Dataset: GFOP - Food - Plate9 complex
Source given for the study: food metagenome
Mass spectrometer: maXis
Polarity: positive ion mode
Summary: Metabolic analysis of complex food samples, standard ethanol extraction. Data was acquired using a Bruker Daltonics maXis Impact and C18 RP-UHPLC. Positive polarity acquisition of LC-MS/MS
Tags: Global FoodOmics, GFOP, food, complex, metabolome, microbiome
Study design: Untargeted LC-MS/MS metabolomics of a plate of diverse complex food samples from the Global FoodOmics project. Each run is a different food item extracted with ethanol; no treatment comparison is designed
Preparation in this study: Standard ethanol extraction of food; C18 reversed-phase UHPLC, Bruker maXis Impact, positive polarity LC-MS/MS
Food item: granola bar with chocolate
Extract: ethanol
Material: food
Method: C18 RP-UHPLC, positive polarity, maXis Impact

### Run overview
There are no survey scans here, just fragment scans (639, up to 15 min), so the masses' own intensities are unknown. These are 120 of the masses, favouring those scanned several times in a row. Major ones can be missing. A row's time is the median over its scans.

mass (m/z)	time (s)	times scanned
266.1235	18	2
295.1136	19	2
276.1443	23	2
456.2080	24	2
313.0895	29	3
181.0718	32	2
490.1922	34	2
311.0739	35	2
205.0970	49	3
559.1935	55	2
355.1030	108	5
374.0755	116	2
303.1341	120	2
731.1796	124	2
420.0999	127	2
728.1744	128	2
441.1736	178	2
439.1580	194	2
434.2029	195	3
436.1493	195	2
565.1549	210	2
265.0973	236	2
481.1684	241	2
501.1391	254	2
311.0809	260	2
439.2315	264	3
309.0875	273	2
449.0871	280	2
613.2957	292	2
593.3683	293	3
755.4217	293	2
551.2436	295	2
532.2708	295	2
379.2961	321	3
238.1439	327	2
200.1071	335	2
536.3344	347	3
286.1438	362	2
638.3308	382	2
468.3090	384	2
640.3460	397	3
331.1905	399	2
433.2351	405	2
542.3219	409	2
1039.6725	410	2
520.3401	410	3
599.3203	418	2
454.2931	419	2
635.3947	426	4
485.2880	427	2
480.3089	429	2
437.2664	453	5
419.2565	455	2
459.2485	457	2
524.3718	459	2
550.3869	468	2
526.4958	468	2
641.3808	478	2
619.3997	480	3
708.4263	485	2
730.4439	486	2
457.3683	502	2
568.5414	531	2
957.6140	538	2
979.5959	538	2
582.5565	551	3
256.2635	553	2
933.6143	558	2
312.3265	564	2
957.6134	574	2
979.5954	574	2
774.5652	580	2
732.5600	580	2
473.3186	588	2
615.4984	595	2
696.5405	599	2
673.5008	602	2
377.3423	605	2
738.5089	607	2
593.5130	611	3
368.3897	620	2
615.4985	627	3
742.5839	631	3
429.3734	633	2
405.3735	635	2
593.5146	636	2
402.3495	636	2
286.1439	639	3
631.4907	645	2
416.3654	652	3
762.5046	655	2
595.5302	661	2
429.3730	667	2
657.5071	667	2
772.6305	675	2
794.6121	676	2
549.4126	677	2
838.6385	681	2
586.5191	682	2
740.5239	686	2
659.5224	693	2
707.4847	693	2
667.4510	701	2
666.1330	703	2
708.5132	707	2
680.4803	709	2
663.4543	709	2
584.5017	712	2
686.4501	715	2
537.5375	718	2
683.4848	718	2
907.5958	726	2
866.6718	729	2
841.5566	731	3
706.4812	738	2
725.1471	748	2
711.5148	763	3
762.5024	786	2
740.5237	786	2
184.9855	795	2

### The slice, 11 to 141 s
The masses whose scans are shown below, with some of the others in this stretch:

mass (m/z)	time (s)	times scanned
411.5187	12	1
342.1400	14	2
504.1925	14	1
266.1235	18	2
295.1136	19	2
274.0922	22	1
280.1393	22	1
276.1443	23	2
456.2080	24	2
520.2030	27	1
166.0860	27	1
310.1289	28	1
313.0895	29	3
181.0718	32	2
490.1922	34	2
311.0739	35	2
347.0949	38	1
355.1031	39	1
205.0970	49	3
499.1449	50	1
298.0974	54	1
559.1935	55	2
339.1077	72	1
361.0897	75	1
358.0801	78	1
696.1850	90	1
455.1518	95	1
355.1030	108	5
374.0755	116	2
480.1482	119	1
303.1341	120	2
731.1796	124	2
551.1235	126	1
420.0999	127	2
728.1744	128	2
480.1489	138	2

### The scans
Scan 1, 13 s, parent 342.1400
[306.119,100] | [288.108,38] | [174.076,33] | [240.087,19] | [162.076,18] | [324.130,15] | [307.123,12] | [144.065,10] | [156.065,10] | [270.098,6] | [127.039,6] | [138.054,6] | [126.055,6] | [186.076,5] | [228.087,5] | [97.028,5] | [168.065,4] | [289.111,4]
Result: C12H24NO10+; most likely C12H23NO10 as [M+H]+. No structure assigned.
Peaks:
  97.028 C5H5O2+
  126.055 C6H8NO2+
  127.039 C6H7O3+
  138.054 C7H8NO2+
  144.065 C6H10NO3+ loss of C6H14O7
  156.065 C7H10NO3+
  162.076 C6H12NO4+ loss of C6H12O6
  168.065 C8H10NO3+
  174.076 C7H12NO4+ loss of C5H12O6
  186.076 C8H12NO4+
  228.087 C10H14NO5+
  240.087 C11H14NO5+
  270.098 C12H16NO6+
  288.108 C12H18NO7+ loss of 3 H2O
  306.119 C12H20NO8+ loss of 2 H2O
  324.130 C12H22NO9+ loss of H2O

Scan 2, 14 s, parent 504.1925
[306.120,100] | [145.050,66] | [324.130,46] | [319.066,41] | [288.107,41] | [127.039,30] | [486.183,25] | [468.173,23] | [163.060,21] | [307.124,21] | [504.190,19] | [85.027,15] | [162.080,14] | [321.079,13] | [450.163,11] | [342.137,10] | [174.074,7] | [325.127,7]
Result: Neutral losses: C6H10O5 to 342.137. Low-mass fragments fit 145.050 C7H5N4+, 127.039 C6H7O3+. Formula: undetermined. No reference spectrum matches.

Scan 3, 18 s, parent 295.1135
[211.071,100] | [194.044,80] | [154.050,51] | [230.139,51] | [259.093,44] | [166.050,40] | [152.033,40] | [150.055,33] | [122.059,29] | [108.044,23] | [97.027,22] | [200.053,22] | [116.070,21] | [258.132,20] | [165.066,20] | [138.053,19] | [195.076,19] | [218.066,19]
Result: C10H19N2O8+; most likely C10H18N2O8 as [M+H]+. No structure assigned.
Possible structures for C10H18N2O8 [M+H]+ (probability):
  NC(=O)CC(NC(C=O)C(O)C(O)C(O)CO)C(=O)O (in silico): 0.15
  Fructose-asparagine, NC(=O)CC(NCC(=O)C(O)C(O)C(O)CO)C(=O)O: 0.12
  NC(=O)CC(NCC1(O)OCC(O)C(O)C1O)C(=O)O: 0.05
  not listed: 0.68
Peaks:
  97.027 C5H5O2+ loss of C5H14N2O6
  108.044 C6H6NO+
  116.070 C5H10NO2+ loss of C5H9NO6
  122.059 C7H8NO+
  150.055 C8H8NO2+
  152.033 C7H6NO3+
  154.050 C7H8NO3+
  165.066 C8H9N2O2+
  166.050 C8H8NO3+
  194.044 C9H8NO4+
  195.076 C9H11N2O3+
  211.071 C9H11N2O4+
  218.066 C8H12NO6+ loss of C2H7NO2

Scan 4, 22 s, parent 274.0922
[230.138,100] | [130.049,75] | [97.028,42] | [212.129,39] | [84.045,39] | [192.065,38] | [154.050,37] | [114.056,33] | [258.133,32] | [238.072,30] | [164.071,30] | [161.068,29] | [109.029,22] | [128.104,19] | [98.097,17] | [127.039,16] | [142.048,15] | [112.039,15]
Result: Neutral losses: C5H8O4 to 142.048, C6H10O5 to 112.039. Low-mass fragments fit 154.050 C7H8NO3+, 130.049 C5H8NO3+, 127.039 C6H7O3+, 112.039 C5H6NO2+, 109.029 C6H5O2+, 84.045 C4H6NO+. Possible markers: 84.045 (glutamate or glutamine fragment). Formula: undetermined. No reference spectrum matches.

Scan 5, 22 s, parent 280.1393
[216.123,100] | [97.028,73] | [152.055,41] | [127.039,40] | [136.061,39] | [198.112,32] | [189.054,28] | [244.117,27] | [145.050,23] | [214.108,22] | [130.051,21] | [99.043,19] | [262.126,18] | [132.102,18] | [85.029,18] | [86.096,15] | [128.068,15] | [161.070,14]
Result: The ion is C11H22NO7+.
Possible structures for C11H21NO7 [M+H]+ (probability):
  N-(1-deoxy-fructopyranos-1-yl)-valine betaine, CC(C)C(NCC1(O)OCC(O)C(O)C1O)C(=O)O: 0.07
  CC(C)C(NCC(=O)C(O)C(O)C(O)CO)C(=O)O: 0.06
  not listed: 0.87
Peaks:
  85.029 C4H5O2+ loss of C7H17NO5
  86.096 C5H12N+ loss of C6H10O7
  97.028 C5H5O2+
  99.043 C5H7O2+ loss of C6H15NO5
  127.039 C6H7O3+
  132.102 C6H14NO2+ loss of C5H8O5
  145.050 C6H9O4+ loss of C5H13NO3
  152.055 C4H10NO5+ loss of C7H12O2
  198.112 C10H16NO3+
  216.123 C10H18NO4+ loss of CH2O2 + H2O
  244.117 C11H18NO5+ loss of 2 H2O

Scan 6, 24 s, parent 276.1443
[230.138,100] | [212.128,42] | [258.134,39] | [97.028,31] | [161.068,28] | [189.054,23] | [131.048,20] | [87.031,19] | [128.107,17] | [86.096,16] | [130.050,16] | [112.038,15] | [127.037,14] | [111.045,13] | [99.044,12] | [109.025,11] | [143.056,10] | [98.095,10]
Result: The ion is C12H22NO6+.
Peaks:
  86.096 C5H12N+ loss of C7H10O6
  97.028 C5H5O2+ loss of C7H17NO4
  99.044 C5H7O2+ loss of C7H15NO4
  128.107 C7H14NO+ loss of C5H8O5
  130.050 C5H8NO3+ loss of C7H14O3
  131.048 C9H7O+
  212.128 C11H18NO3+ loss of CH2O2 + H2O
  230.138 C11H20NO4+ loss of CH2O2
  258.134 C12H20NO5+ loss of H2O

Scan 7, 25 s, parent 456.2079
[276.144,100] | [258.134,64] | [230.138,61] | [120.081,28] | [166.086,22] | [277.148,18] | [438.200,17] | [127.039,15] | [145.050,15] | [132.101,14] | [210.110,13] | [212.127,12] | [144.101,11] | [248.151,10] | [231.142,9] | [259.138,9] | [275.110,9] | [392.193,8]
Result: C18H34NO12+; most likely C18H33NO12 as [M+H]+. No structure assigned.
Possible structures for C18H33NO12 [M+H]+ (probability):
  CC(C)CC(NCC1(O)OCC(O)C(OC2OC(CO)C(O)C(O)C2O)C1O)C(=O)O: 0.23
  CC(C)CC(NCC1(O)OC(CO)C(OC2OC(CO)C(O)C(O)C2O)C1O)C(=O)O: 0.13
  not listed: 0.64
Peaks:
  120.081 C8H10N+
  127.039 C6H7O3+
  132.101 C6H14NO2+
  144.101 C7H14NO2+
  145.050 C6H9O4+
  166.086 C9H12NO2+
  212.127 C11H18NO3+
  230.138 C11H20NO4+
  258.134 C12H20NO5+ loss of C6H14O7
  276.144 C12H22NO6+ loss of C6H12O6

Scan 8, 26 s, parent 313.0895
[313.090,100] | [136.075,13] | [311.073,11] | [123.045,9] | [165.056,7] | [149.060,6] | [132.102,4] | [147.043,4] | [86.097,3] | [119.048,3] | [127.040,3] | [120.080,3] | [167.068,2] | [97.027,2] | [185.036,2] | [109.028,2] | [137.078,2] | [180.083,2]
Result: Low-mass fragments fit 132.102 C6H14NO2+, 120.080 C8H10N+, 109.028 C6H5O2+. Possible markers: 120.080 (phenylalanine immonium). Formula: undetermined. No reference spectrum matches.

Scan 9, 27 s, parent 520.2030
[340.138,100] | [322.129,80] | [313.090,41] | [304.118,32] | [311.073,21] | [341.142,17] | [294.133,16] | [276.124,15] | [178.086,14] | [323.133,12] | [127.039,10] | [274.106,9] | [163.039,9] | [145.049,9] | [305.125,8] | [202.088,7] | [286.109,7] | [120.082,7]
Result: C22H34NO13+; most likely C22H33NO13 as [M+H]+. No structure assigned.
Peaks:
  127.039 C6H7O3+
  145.049 C6H9O4+
  163.039 C9H7O3+
  178.086 C10H12NO2+
  274.106 C15H16NO4+
  294.133 C15H20NO5+
  313.090 C14H17O8+
  322.129 C16H20NO6+ loss of C6H14O7
  340.138 C16H22NO7+ loss of C6H12O6

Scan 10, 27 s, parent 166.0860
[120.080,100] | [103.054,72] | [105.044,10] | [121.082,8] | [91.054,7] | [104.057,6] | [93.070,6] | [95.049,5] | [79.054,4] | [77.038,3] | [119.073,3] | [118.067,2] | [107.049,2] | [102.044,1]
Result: Putatively Phenylalanine (C9H11NO2, [M+H]+): c1cccc(CC(N)C(=O)O)c1 Stereochemistry is not determined.
Peaks:
  79.054 C6H7+ loss of C3H5NO2
  91.054 C7H7+ benzyl/tropylium
  93.070 C7H9+ loss of C2H3NO2
  95.049 C6H7O+ loss of C3H5NO
  103.054 C8H7+ loss of CH5NO2
  120.080 C8H10N+ phenylalanine immonium

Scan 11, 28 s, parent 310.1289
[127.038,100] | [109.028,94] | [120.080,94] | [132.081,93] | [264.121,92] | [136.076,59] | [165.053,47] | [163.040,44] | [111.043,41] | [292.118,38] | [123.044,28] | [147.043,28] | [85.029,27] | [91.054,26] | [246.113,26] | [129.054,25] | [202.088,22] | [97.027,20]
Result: The ion is C15H20NO6+. Class: Carboxylic acids and derivatives.
Possible structures for C15H21NO7 [M+H-H2O]+ (probability):
  O=CC(NC(Cc1ccccc1)C(=O)O)C(O)C(O)C(O)CO: 0.14
  not listed: 0.86
Peaks:
  85.029 C4H5O2+
  91.054 C7H7+
  97.027 C5H5O2+
  109.028 C6H5O2+
  111.043 C6H7O2+ loss of C9H13NO4
  120.080 C8H10N+ loss of C7H10O6
  123.044 C7H7O2+ loss of C8H13NO4
  127.038 C6H7O3+ loss of C9H13NO3
  129.054 C6H9O3+ loss of C9H11NO3
  132.081 C9H10N+ loss of C6H10O6
  136.076 C8H10NO+ loss of C7H10O5
  147.043 C9H7O2+ loss of C6H13NO4
  165.053 C9H9O3+ loss of C6H11NO3
  246.113 C14H16NO3+ loss of CH2O2 + H2O
  264.121 C14H18NO4+ loss of CH2O2
  292.118 C15H18NO5+ loss of H2O

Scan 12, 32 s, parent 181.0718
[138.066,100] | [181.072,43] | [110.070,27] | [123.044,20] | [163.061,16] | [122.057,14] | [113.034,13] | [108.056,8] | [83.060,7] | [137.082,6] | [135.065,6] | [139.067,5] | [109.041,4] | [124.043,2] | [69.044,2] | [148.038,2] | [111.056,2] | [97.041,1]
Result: Theobromine, C7H8N4O2, [M+H]+, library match (level 2). SMILES Cn1cnc2c1c(=O)[nH]c(=O)n2C.
Peaks:
  69.044 C3H5N2+ loss of C4H4N2O2
  83.060 C4H7N2+ loss of C3H2N2O2
  108.056 C5H6N3+ loss of C2H3NO2
  110.070 C5H8N3+ loss of C2HNO2
  113.034 C4H5N2O2+ loss of C3H4N2
  135.065 C6H7N4+ loss of CH2O2
  137.082 C6H9N4+ loss of CO2
  138.066 C6H8N3O+ loss of HNCO
  163.061 C7H7N4O+ loss of H2O
  181.072 C7H9N4O2+ precursor

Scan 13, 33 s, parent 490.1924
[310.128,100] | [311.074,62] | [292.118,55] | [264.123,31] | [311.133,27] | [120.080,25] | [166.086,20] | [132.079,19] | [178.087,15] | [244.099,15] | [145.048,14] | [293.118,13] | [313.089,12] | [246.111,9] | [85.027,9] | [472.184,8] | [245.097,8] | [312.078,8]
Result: C21H32NO12+; most likely C21H31NO12 as [M+H]+. No structure assigned.
Possible structures for C21H31NO12 [M+H]+ (probability):
  O=C(O)C(Cc1ccccc1)NCC1(O)OCC(O)C(OC2OC(CO)C(O)C(O)C2O)C1O: 0.24
  O=C(O)C(Cc1ccccc1)NCC1(O)OC(CO)C(OC2OC(CO)C(O)C(O)C2O)C1O (in silico): 0.06
  not listed: 0.70
Peaks:
  120.080 C8H10N+
  166.086 C9H12NO2+
  178.087 C10H12NO2+
  246.111 C14H16NO3+
  264.123 C14H18NO4+
  292.118 C15H18NO5+ loss of C6H14O7
  310.128 C15H20NO6+ loss of C6H12O6
  311.074 C14H15O8+ loss of C7H17NO4

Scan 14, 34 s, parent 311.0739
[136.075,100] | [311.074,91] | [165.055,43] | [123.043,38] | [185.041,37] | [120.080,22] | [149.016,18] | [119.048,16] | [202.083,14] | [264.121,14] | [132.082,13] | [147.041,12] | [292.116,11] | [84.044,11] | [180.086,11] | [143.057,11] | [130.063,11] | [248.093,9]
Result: Low-mass fragments fit 84.044 C4H6NO+. Formula: undetermined. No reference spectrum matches.

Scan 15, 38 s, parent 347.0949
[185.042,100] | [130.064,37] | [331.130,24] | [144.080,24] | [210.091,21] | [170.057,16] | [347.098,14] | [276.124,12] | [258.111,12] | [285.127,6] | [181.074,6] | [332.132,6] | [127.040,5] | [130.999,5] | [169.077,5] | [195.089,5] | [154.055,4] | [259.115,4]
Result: Neutral losses: C6H10O5 to 185.042. Low-mass fragments fit 144.080 C10H10N+, 130.064 C9H8N+. Possible markers: 130.064 (indole methylene). Formula: undetermined. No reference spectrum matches.

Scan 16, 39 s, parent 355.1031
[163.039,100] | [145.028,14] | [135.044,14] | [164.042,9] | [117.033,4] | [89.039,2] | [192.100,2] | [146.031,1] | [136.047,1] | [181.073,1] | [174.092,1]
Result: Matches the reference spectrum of Chlorogenic Acid. Formula C16H18O9, ion [M+H]+, structure O=C(C=Cc1ccc(O)c(O)c1)OC1CC(O)(C(=O)O)CC(O)C1O. Ambiguous: Cryptochlorogenic acid (O=C(C=Cc1ccc(O)c(O)c1)OC1C(O)CC(O)(C(=O)O)CC1O) fits too.
Peaks:
  117.033 C8H5O+
  135.044 C8H7O2+
  145.028 C9H5O2+
  163.039 C9H7O3+ loss of C7H12O6

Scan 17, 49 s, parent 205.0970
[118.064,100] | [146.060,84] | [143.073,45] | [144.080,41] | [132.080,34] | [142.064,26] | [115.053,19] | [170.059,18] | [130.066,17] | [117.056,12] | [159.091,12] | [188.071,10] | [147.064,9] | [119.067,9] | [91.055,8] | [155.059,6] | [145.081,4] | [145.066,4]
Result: [M+H]+, C11H12N2O2, NC(Cc1c[nH]c2ccccc12)C(=O)O, Tryptophan [level 2].
Peaks:
  91.055 C7H7+ loss of C4H6N2O2
  115.053 C9H7+ loss of C2H6N2O2
  117.056 C8H7N+•
  118.064 C8H8N+ loss of C3H5NO2
  130.066 C9H8N+ indolylmethyl (quinolinium)
  132.080 C9H10N+ loss of C2H3NO2
  142.064 C10H8N+ loss of CH5NO2
  143.073 C10H9N+•
  144.080 C10H10N+ loss of CH3NO2
  146.060 C9H8NO+ loss of C2H5NO
  159.091 C10H11N2+ tryptophan immonium
  170.059 C11H8NO+ loss of H2O + NH3

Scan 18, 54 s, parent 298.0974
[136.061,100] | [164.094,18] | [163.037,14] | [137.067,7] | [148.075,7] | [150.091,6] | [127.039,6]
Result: C11H16N5O3S+; most likely C11H15N5O3S as [M+H]+. No structure assigned.
Possible structures for C11H15N5O3S [M+H]+ (probability):
  5'-methylthioadenosine, CSCC1OC(n2cnc3c(N)ncnc32)C(O)C1O: 0.26
  CC1(n2cnc3c(N)ncnc32)OC(CO)C(O)C1S: 0.03
  not listed: 0.71
Peaks:
  127.039 C6H7O3+ loss of C5H9N5S
  136.061 C5H6N5+ loss of C6H10O3S
  148.075 C9H10NO+ loss of C2H6N4O2S
  150.091 C9H12NO+ loss of C2H4N4O2S
  163.037 C7H5N3O2+•
  164.094 C9H12N2O+•

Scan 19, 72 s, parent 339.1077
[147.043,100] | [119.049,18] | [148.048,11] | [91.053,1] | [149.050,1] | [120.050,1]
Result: [M+H]+ of C16H18O8; a weak lead is 4-P-Coumaroylquinic acid, O=C(C=Cc1ccc(O)cc1)OC1C(O)CC(O)(C(=O)O)CC1O or something close to it.
Peaks:
  119.049 C8H7O+
  147.043 C9H7O2+ loss of C7H12O6

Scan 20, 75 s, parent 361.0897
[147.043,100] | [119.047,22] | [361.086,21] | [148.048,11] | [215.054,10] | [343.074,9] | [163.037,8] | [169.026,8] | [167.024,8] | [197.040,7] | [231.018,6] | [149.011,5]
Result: Elutes with scan 19, and together they fit one molecule, C16H18O8, as [M+H]+ there and [M+Na]+ here. [M+Na]+ of C16H18O8; a weak lead is 4-P-Coumaroylquinic acid, O=C(C=Cc1ccc(O)cc1)OC1C(O)CC(O)(C(=O)O)CC1O or something close to it. This ion alone may not settle the call.
Peaks:
  119.047 C6H8NaO+
  147.043 C9H7O2+
  163.037 C7H8NaO3+ loss of C9H10O5
  169.026 C9H6NaO2+ loss of C7H12O6
  215.054 C9H11O6+ loss of C7H7NaO2
  361.086 C16H18NaO8+ precursor

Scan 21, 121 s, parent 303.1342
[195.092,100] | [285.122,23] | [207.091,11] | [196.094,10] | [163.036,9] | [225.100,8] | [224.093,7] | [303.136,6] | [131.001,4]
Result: [M+H]+ of C16H18N2O4; a weak lead is Aspergillspin B, OCC(O)C(O)CC(O)c1nccc2c1[nH]c1ccccc12 or something close to it.
Possible structures for C16H18N2O4 [M+H]+ (probability):
  Aspergillspin B, OCC(O)C(O)CC(O)c1nccc2c1[nH]c1ccccc12: 0.37
  not listed: 0.63
Peaks:
  195.092 C13H11N2+ loss of C3H8O4
  207.091 C14H11N2+
  285.122 C16H17N2O3+ loss of H2O
  303.136 C16H19N2O4+ precursor

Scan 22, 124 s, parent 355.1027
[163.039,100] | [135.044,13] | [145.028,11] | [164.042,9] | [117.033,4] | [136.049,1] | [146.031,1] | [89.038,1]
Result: Level 2: Chlorogenic Acid | C16H18O9 | [M+H]+ | O=C(C=Cc1ccc(O)c(O)c1)OC1CC(O)(C(=O)O)CC(O)C1O The spectrum does not separate it from Cryptochlorogenic acid (O=C(C=Cc1ccc(O)c(O)c1)OC1C(O)CC(O)(C(=O)O)CC1O).
Peaks:
  89.038 C7H5+
  117.033 C8H5O+
  135.044 C8H7O2+
  145.028 C9H5O2+
  163.039 C9H7O3+ loss of C7H12O6

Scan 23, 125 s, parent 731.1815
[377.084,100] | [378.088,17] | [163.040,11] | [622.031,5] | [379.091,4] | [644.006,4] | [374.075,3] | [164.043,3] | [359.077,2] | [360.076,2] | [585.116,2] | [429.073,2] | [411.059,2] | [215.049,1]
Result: The ion is C32H36NaO18+. Class: Organooxygen compounds.
Peaks:
  163.040 C9H7O3+

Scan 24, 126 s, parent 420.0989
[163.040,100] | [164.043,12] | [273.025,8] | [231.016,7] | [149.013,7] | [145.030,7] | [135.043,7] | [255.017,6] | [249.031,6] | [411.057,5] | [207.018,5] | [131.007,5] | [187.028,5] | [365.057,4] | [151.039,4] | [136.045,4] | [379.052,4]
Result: Ranked ion formulas (unconfirmed): C20H19N3NaO4S+ 0.24. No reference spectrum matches.

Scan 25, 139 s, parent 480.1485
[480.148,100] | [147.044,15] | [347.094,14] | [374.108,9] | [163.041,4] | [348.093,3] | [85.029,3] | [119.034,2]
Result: Ranked ion formulas (unconfirmed): C20H27NNaO11+ 0.27. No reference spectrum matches.

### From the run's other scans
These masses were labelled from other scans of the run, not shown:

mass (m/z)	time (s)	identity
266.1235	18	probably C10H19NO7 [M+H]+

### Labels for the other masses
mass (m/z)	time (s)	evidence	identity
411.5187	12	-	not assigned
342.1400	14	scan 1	probably C12H23NO10 [M+H]+
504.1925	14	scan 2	not assigned
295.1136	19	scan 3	probably C10H18N2O8 [M+H]+
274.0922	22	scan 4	not assigned
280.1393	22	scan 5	C11H22NO7+
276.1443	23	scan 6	C12H22NO6+
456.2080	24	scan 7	probably C18H33NO12 [M+H]+
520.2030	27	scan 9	probably C22H33NO13 [M+H]+
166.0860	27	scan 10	putatively Phenylalanine, C9H11NO2 [M+H]+
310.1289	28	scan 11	C15H20NO6+
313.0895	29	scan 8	not assigned
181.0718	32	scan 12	putatively Theobromine, C7H8N4O2 [M+H]+
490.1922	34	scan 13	probably C21H31NO12 [M+H]+
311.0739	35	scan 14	not assigned
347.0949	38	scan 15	not assigned
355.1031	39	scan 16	putatively Chlorogenic Acid or an isomer, C16H18O9 [M+H]+
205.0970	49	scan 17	putatively Tryptophan, C11H12N2O2 [M+H]+
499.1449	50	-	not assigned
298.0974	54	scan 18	probably C11H15N5O3S [M+H]+
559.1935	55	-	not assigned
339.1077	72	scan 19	tentatively 4-P-Coumaroylquinic acid or an isomer, C16H18O8 [M+H]+
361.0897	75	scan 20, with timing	probably [M+Na]+ of the molecule that gives 339.1077 (tentatively 4-P-Coumaroylquinic acid or an isomer)
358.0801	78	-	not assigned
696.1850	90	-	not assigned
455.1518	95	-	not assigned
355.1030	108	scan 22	putatively Chlorogenic Acid or an isomer, C16H18O9 [M+H]+
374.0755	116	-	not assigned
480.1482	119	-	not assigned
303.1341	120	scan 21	tentatively Aspergillspin B or an isomer, C16H18N2O4 [M+H]+
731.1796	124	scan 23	C32H36NaO18+
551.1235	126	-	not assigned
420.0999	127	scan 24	not assigned
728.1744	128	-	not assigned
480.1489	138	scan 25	not assigned

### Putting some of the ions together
- At 72 s, 2 masses probably come from one molecule, tentatively 4-P-Coumaroylquinic acid or an isomer (C16H18O8): 339.1077 [M+H]+ and 361.0897 [M+Na]+.